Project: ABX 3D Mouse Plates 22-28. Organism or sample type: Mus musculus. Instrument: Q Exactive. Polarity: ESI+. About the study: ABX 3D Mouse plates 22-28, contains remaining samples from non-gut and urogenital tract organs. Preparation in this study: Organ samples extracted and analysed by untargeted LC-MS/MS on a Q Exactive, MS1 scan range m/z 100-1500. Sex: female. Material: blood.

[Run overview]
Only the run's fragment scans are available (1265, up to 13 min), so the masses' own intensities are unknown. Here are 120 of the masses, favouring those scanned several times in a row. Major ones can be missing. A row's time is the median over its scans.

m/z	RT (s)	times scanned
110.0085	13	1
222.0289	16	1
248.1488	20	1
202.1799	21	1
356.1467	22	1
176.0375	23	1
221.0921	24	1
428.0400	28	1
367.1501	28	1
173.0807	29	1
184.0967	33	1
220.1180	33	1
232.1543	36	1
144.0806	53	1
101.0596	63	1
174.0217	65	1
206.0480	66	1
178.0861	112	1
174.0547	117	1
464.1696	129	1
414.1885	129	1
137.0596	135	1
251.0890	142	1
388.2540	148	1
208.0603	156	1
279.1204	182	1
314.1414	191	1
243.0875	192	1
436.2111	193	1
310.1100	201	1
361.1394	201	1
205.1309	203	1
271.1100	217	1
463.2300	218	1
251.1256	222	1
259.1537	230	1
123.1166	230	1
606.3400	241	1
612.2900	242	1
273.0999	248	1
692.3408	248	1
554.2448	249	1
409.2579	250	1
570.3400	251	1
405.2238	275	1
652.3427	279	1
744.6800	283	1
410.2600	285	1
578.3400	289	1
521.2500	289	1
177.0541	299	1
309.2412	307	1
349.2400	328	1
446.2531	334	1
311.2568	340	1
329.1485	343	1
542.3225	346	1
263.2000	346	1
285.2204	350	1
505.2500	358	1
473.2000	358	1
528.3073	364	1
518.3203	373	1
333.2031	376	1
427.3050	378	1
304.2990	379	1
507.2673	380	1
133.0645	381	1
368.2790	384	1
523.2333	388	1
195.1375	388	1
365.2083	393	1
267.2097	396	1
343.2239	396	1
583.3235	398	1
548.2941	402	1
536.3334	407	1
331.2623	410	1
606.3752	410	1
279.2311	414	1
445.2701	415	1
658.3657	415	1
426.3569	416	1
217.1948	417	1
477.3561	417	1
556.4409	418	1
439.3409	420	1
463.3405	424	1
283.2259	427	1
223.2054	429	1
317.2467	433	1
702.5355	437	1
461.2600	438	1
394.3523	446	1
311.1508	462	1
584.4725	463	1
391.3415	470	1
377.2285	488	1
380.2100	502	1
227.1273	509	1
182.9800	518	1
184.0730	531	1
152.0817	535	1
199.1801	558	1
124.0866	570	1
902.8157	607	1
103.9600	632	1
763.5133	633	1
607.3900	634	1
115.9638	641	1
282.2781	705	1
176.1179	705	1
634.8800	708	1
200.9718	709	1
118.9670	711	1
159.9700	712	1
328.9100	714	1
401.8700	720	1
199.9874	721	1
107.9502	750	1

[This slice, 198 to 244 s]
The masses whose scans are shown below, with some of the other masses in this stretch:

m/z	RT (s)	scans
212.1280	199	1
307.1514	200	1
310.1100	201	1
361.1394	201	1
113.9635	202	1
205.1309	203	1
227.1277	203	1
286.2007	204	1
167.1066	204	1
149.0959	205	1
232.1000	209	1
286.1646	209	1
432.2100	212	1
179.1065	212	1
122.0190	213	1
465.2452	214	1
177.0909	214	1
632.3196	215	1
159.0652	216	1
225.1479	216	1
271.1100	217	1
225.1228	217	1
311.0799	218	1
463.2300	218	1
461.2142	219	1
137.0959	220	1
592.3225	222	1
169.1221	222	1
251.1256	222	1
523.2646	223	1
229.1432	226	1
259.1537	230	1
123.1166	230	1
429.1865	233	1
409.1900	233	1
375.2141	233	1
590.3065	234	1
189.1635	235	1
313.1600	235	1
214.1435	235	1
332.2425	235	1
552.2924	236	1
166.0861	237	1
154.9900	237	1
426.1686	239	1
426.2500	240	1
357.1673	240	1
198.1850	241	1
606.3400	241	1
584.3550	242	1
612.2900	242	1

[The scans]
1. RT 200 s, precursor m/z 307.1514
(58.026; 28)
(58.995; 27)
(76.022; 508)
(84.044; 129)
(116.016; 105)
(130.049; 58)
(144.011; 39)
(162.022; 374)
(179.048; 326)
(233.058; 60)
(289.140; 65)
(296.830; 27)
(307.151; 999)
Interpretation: Composition C15H24NaO5+; not identified further. A better scan would help confirm this. Much of the strong signal is not assigned to this ion.

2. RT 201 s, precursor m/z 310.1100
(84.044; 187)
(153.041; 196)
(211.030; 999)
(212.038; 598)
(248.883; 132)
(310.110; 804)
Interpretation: Fragments with one fitting formula: 84.044 C4H6NO+. Possible markers: 84.044 (glutamate or glutamine fragment). Candidate ion formulas, none certain: C15H20NO4S+ 0.33. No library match.

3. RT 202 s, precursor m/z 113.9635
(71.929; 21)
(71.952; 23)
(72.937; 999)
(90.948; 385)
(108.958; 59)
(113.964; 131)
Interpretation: Likely iron adduct ion: FeC2H4NO+. Estimated probability 0.97.

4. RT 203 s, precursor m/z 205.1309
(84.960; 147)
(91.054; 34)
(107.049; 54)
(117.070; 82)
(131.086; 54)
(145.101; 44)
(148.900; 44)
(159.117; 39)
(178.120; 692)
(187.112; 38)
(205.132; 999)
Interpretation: Ion formula probably C10H18N2NaO+. Estimated probability 0.73.
Peak formulas, by exact mass:
m/z 205.132 C10H18N2NaO+ precursor
m/z 178.120 C9H17NNaO+
m/z 131.086 C10H11+
m/z 117.070 C9H9+
m/z 107.049 C7H7O+
m/z 91.054 C7H7+

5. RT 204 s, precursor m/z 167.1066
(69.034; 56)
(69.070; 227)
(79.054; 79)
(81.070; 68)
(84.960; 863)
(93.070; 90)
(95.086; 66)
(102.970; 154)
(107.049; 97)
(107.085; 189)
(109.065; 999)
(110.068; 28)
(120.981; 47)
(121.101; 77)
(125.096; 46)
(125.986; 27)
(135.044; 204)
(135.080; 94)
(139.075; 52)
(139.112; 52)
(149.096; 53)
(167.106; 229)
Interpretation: Composition C10H15O2+; not identified further. Estimated probability 0.99.
Peak formulas, by exact mass:
m/z 167.106 C10H15O2+ precursor
m/z 149.096 C10H13O+
m/z 139.112 C9H15O+
m/z 139.075 C8H11O2+
m/z 135.080 C9H11O+
m/z 125.096 C8H13O+
m/z 121.101 C9H13+
m/z 109.065 C7H9O+
m/z 107.085 C8H11+
m/z 107.049 C7H7O+
m/z 95.086 C7H11+
m/z 93.070 C7H9+
m/z 81.070 C6H9+
m/z 79.054 C6H7+
m/z 69.070 C5H9+
m/z 69.034 C4H5O+

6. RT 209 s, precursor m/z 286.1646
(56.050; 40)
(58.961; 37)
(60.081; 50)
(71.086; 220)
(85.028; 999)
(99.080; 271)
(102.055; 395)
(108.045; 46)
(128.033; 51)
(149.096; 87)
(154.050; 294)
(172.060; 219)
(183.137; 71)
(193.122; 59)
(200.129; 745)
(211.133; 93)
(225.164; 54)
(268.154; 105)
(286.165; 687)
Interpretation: CAR 7:2;O, C14H23NO5, [M+H]+; acylcarnitine by its class-specific fragments.
Peak formulas, by exact mass:
m/z 286.165 C14H24NO5+ precursor
m/z 268.154 C14H22NO4+
m/z 211.133 C12H19O3+
m/z 200.129 C10H18NO3+
m/z 193.122 C12H17O2+
m/z 183.137 C11H19O2+
m/z 172.060 C7H10NO4+
m/z 154.050 C7H8NO3+
m/z 149.096 C10H13O+
m/z 128.033 C5H6NO3+
m/z 108.045 C6H6NO+
m/z 102.055 C4H8NO2+
m/z 99.080 C6H11O+
m/z 85.028 C4H5O2+
m/z 71.086 C5H11+
m/z 60.081 C3H10N+
m/z 56.050 C3H6N+

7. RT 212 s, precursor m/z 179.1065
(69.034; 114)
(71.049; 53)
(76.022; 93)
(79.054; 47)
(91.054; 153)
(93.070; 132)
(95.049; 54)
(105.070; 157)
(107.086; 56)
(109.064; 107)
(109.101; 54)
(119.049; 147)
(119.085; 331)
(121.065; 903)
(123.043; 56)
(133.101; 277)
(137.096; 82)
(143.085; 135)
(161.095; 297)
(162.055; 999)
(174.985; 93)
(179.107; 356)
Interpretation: Composition C11H15O2+; not identified further. Estimated probability 1.00.
Peak formulas, by exact mass:
m/z 179.107 C11H15O2+ precursor
m/z 161.095 C11H13O+
m/z 143.085 C11H11+
m/z 137.096 C9H13O+
m/z 133.101 C10H13+
m/z 123.043 C7H7O2+
m/z 121.065 C8H9O+
m/z 119.085 C9H11+
m/z 119.049 C8H7O+
m/z 109.101 C8H13+
m/z 109.064 C7H9O+
m/z 107.086 C8H11+
m/z 105.070 C8H9+
m/z 95.049 C6H7O+
m/z 93.070 C7H9+
m/z 91.054 C7H7+
m/z 79.054 C6H7+
m/z 71.049 C4H7O+
m/z 69.034 C4H5O+

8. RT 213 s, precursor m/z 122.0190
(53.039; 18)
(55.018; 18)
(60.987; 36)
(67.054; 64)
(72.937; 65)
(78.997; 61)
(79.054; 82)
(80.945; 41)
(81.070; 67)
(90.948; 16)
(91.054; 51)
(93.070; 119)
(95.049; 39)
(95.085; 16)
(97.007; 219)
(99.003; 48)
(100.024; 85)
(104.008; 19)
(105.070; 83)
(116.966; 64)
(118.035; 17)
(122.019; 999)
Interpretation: No confident formula. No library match.

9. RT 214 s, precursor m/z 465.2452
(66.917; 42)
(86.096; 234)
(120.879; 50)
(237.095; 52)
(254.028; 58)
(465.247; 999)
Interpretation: Ion formula probably C27H31F2N4O+. Estimated probability 0.51.
Chance of each structure for C27H30F2N4O [M+H]+:
CCN(CCOc1c2[nH]c3ccc(F)cc3c2cc2c1[nH]c1ccc(F)cc12)CC(C)N(C)C (11%)
something else (89%)
Peak formulas, by exact mass:
m/z 465.247 C27H31F2N4O+ precursor
m/z 237.095 C11H11F2N4+
m/z 86.096 C5H12N+

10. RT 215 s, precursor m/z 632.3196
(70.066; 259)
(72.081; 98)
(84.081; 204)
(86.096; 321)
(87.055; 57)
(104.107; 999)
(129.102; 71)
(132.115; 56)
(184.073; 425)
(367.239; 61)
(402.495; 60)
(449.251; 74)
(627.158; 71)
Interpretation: Fragments with one fitting formula: 129.102 C6H13N2O+, 104.107 C5H14NO+, 87.055 C3H7N2O+, 86.096 C5H12N+, 84.081 C5H10N+, 72.081 C4H10N+, 70.066 C4H8N+. Possible markers: 104.107 (choline), 84.081 (lysine or pipecolate immonium), 70.066 (proline immonium). No confident formula. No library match.

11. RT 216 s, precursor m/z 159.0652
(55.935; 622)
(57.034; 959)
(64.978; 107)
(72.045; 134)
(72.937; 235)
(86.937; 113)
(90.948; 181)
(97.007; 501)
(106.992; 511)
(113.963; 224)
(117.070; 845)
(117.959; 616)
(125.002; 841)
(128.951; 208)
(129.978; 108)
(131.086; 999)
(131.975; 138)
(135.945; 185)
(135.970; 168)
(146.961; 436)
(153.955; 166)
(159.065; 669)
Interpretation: Ion formula probably C7H11O4+. A better scan would help confirm this.

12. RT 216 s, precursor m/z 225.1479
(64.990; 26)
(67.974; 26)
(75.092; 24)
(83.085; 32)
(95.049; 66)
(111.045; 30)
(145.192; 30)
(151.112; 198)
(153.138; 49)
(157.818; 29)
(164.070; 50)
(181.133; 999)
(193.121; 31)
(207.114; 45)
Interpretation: Ion formula probably C13H21O3+. This ion alone may not settle the call. Much of the strong signal is not assigned to this ion.

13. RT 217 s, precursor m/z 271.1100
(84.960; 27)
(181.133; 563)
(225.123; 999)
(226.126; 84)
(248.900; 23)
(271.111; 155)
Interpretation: Candidate ion formulas, none certain: C12H19N2O3S+ 0.30. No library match.

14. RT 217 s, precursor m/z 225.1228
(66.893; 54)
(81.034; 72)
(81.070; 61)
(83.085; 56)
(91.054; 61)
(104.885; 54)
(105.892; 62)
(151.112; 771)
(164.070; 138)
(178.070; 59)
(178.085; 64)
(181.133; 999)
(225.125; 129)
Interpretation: Ion C11H17N2O3+, likely [M+H]+ of C11H16N2O3; structure open. Estimated probability 0.88.
Chance of each structure for C11H16N2O3 [M+H]+:
Butalbital, C=CCC1(CC(C)C)C(=O)NC(=O)NC1=O (14%)
something else (86%)
Peak formulas, by exact mass:
m/z 225.125 C11H17N2O3+ precursor
m/z 181.133 C10H17N2O+
m/z 178.085 C10H12NO2+
m/z 164.070 C9H10NO2+
m/z 151.112 C10H15O+
m/z 91.054 C7H7+
m/z 83.085 C6H11+
m/z 81.070 C6H9+
m/z 81.034 C5H5O+

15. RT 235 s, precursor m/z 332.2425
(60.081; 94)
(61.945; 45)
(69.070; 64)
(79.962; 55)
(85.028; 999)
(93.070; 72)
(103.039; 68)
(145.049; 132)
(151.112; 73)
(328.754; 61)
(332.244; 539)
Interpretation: Level 3: CAR 10:0;O | C17H33NO5 | [M+H]+. The places of the oxygens and of any double bond are not determined.
Peak formulas, by exact mass:
m/z 332.244 C17H34NO5+ precursor
m/z 151.112 C10H15O+
m/z 145.049 C6H9O4+
m/z 103.039 C4H7O3+
m/z 93.070 C7H9+
m/z 85.028 C4H5O2+
m/z 69.070 C5H9+
m/z 60.081 C3H10N+

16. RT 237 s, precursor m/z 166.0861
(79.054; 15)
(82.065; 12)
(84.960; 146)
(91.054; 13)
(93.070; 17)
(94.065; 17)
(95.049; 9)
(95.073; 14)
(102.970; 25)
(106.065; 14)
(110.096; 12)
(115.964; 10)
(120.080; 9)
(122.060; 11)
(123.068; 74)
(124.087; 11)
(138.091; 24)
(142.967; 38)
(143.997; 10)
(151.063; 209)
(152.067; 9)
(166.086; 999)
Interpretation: Ion C9H12NO2+, likely [M+H]+ of C9H11NO2; structure open. Estimated probability 0.77.
Peak formulas, by exact mass:
m/z 166.086 C9H12NO2+ precursor
m/z 151.063 C8H9NO2+•
m/z 138.091 C8H12NO+
m/z 123.068 C7H9NO+•
m/z 122.060 C7H8NO+
m/z 120.080 C8H10N+
m/z 110.096 C7H12N+
m/z 106.065 C7H8N+
m/z 95.049 C6H7O+
m/z 94.065 C6H8N+
m/z 93.070 C7H9+
m/z 91.054 C7H7+
m/z 82.065 C5H8N+
m/z 79.054 C6H7+

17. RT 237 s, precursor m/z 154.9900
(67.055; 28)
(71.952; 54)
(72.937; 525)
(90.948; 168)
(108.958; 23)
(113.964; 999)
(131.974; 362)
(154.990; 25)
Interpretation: Reads as inorganic or metal-containing ion. Estimated probability 0.80.

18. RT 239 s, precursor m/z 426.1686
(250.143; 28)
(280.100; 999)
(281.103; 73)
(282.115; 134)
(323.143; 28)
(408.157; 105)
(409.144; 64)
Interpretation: Ion formula probably C19H28N3O6S+. Estimated probability 0.58.
Chance of each structure for C19H27N3O6S [M+H]+:
NC(CCC(=O)NC(CSCCCc1ccccc1)C(=O)NCC(=O)O)C(=O)O (18%)
something else (82%)
Peak formulas, by exact mass:
m/z 408.157 C19H26N3O5S+
m/z 282.115 C14H20NO3S+
m/z 280.100 C14H18NO3S+

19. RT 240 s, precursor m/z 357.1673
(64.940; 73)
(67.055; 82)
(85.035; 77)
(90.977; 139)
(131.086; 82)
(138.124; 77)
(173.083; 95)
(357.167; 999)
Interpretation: Ion formula probably C19H26NaO5+. A better scan would help confirm this.

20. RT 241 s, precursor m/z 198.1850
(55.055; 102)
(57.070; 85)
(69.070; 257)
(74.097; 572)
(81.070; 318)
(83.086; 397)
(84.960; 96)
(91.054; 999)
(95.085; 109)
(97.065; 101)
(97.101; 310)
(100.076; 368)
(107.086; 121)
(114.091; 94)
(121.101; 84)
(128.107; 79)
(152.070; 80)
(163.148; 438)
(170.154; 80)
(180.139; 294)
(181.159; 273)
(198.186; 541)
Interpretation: Composition C12H24NO+; not identified further. Estimated probability 1.00.
Chance of each structure for C12H25NO2 [M+H-H2O]+:
3-hydroxydodecanamide, CCCCCCCCCC(O)CC(N)=O (7%)
CCCCCCC(O)CCCCC(N)=O (in silico) (3%)
something else (90%)
Peak formulas, by exact mass:
m/z 198.186 C12H24NO+ precursor
m/z 181.159 C12H21O+
m/z 170.154 C10H20NO+
m/z 163.148 C12H19+
m/z 128.107 C7H14NO+
m/z 121.101 C9H13+
m/z 114.091 C6H12NO+
m/z 107.086 C8H11+
m/z 100.076 C5H10NO+
m/z 97.101 C7H13+
m/z 97.065 C6H9O+
m/z 95.085 C7H11+
m/z 91.054 C7H7+
m/z 83.086 C6H11+
m/z 81.070 C6H9+
m/z 74.097 C4H12N+
m/z 69.070 C5H9+
m/z 57.070 C4H9+
m/z 55.055 C4H7+

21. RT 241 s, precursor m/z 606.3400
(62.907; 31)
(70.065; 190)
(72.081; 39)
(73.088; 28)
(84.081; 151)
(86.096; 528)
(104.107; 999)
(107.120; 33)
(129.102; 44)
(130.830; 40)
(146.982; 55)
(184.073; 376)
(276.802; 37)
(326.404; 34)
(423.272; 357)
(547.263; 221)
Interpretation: Fragments with one fitting formula: 104.107 C5H14NO+, 86.096 C5H12N+, 84.081 C5H10N+, 70.065 C4H8N+. Possible markers: 104.107 (choline), 84.081 (lysine or pipecolate immonium), 70.065 (proline immonium). No confident formula. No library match.

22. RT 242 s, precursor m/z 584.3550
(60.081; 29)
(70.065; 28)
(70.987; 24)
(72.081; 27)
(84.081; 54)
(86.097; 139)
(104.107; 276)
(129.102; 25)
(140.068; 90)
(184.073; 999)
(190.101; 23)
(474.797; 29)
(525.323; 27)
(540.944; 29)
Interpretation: Fragments with one fitting formula: 104.107 C5H14NO+, 86.097 C5H12N+, 84.081 C5H10N+. Possible markers: 104.107 (choline). Candidate ion formulas, none certain: C32H51NNaO7+ 0.46. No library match.

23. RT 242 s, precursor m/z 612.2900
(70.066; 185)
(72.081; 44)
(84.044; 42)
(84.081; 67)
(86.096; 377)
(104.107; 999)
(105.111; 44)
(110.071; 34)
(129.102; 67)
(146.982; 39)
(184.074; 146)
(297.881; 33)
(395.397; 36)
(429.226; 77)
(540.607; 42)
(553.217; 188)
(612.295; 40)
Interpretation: Ion formula probably C28H48NNaO10P+. Estimated probability 0.66.
Peak formulas, by exact mass:
m/z 612.295 C28H48NNaO10P+ precursor
m/z 553.217 C25H39NaO10P+
m/z 104.107 C5H14NO+
m/z 86.096 C5H12N+
m/z 84.081 C5H10N+
m/z 84.044 C4H6NO+
m/z 72.081 C4H10N+
m/z 70.066 C4H8N+

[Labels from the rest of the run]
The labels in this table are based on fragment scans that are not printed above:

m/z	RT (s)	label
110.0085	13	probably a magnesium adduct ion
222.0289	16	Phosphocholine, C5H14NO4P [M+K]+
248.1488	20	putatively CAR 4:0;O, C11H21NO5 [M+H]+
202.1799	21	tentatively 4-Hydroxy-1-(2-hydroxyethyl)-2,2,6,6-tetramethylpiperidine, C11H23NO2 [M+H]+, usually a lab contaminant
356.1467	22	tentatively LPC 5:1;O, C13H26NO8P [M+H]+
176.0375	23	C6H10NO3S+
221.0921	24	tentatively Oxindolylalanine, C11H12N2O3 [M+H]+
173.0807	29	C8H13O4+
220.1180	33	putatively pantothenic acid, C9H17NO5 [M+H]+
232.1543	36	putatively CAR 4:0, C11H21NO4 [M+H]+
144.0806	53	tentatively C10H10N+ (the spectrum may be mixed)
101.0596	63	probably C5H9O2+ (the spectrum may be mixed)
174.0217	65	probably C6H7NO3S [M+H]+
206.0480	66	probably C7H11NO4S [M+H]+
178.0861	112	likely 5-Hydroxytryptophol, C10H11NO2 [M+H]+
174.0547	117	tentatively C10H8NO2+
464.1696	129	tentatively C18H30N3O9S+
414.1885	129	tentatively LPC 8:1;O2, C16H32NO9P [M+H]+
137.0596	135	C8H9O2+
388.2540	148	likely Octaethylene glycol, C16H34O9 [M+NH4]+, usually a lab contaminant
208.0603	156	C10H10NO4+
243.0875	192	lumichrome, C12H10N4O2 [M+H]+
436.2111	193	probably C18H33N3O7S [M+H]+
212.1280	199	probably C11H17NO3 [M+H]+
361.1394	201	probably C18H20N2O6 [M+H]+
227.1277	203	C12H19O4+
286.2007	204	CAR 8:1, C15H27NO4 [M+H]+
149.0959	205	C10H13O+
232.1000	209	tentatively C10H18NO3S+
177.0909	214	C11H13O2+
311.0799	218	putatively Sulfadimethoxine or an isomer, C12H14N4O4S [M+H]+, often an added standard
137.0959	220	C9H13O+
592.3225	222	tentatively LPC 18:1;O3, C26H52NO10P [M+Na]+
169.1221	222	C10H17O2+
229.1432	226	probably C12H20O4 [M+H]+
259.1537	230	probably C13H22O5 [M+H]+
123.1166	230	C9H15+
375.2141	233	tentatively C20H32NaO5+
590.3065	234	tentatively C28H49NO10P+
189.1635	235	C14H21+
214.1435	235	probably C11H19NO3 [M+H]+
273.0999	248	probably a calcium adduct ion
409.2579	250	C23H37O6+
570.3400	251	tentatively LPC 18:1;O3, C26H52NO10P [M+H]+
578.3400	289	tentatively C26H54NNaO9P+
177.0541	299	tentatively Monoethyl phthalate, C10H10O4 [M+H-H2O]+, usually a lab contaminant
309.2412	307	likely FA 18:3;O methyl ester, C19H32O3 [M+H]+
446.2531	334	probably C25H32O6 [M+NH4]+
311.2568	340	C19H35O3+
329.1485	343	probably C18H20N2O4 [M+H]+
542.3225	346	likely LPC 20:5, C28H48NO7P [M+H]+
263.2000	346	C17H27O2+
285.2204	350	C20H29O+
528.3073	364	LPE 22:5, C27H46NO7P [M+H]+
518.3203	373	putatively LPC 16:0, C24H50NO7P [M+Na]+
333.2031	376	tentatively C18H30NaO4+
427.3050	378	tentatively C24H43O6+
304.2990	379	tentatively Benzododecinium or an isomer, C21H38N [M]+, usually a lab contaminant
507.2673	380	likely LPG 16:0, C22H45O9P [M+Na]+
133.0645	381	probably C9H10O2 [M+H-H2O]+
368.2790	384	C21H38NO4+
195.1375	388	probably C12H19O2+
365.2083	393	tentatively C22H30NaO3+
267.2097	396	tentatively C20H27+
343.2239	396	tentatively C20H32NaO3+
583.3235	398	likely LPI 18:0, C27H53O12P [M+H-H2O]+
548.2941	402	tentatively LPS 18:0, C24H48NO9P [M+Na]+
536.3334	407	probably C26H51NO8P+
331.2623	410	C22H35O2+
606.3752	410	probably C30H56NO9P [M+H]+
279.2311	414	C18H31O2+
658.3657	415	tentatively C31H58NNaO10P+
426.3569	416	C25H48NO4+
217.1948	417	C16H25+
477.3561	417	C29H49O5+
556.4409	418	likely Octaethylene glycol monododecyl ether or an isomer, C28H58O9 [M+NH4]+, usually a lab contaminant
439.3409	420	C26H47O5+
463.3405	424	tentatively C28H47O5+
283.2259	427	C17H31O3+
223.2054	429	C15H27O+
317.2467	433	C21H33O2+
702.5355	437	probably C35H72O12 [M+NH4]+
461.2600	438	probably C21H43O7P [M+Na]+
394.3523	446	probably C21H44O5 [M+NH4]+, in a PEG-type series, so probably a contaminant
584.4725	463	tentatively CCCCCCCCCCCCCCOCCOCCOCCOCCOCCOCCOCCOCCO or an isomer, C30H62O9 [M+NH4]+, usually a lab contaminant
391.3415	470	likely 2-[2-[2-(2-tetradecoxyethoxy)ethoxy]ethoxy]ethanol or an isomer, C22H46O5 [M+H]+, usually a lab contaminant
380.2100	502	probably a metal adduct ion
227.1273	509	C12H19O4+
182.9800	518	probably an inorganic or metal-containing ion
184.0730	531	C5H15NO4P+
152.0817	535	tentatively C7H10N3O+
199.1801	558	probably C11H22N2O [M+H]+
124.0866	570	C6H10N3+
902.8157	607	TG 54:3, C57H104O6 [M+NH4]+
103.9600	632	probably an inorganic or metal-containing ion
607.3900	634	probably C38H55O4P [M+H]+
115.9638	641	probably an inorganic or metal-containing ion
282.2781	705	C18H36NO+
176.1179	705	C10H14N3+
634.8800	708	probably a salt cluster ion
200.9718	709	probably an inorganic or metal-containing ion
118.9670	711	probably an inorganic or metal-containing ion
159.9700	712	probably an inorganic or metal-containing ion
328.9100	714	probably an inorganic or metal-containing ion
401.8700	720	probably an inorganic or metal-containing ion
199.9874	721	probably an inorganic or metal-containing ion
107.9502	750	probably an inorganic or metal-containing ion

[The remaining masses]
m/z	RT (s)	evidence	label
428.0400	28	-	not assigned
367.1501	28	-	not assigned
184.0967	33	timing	probably [M+H-2H2O]+ of the molecule that gives 220.1180 (putatively pantothenic acid)
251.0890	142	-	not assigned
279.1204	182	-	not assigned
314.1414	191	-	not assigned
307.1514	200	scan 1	probably C15H24NaO5+ (the spectrum may be mixed)
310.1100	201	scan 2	not assigned
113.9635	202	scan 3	probably an iron adduct ion
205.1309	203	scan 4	tentatively C10H18N2NaO+
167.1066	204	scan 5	C10H15O2+
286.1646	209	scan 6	CAR 7:2;O, C14H23NO5 [M+H]+
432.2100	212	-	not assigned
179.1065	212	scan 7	C11H15O2+
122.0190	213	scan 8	not assigned
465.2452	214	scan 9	tentatively C27H31F2N4O+
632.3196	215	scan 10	not assigned
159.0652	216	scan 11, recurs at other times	tentatively C7H11O4+ (perhaps background, or a peak's tail)
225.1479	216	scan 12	tentatively C13H21O3+ (the spectrum may be mixed)
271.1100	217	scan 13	not assigned
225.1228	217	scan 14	probably C11H16N2O3 [M+H]+
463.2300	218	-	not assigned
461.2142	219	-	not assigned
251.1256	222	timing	probably [M+Na]+ of the molecule that gives 229.1432 (C12H20O4)
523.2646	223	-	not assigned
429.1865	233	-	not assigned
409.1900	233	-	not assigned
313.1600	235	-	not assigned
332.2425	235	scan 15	CAR 10:0;O, C17H33NO5 [M+H]+
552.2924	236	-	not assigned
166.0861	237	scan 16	probably C9H11NO2 [M+H]+
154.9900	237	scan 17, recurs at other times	probably an inorganic or metal-containing ion (perhaps background, or a peak's tail)
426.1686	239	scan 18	tentatively C19H28N3O6S+
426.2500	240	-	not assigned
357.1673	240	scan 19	tentatively C19H26NaO5+
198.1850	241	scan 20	C12H24NO+
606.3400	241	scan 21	not assigned
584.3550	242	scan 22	not assigned
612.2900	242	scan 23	tentatively C28H48NNaO10P+
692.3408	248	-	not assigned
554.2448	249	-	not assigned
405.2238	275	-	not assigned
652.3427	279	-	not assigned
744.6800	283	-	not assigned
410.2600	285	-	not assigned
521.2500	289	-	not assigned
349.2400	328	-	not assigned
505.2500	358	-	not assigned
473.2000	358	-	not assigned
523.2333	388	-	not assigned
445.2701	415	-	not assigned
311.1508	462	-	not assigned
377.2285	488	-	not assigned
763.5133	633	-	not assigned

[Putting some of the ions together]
- At 33 s, 2 masses probably come from one molecule, putatively pantothenic acid (C9H17NO5): 220.1180 [M+H]+ and 184.0967 [M+H-2H2O]+.
- At 226 s, 2 masses probably come from one molecule, C12H20O4: 229.1432 [M+H]+ and 251.1256 [M+Na]+.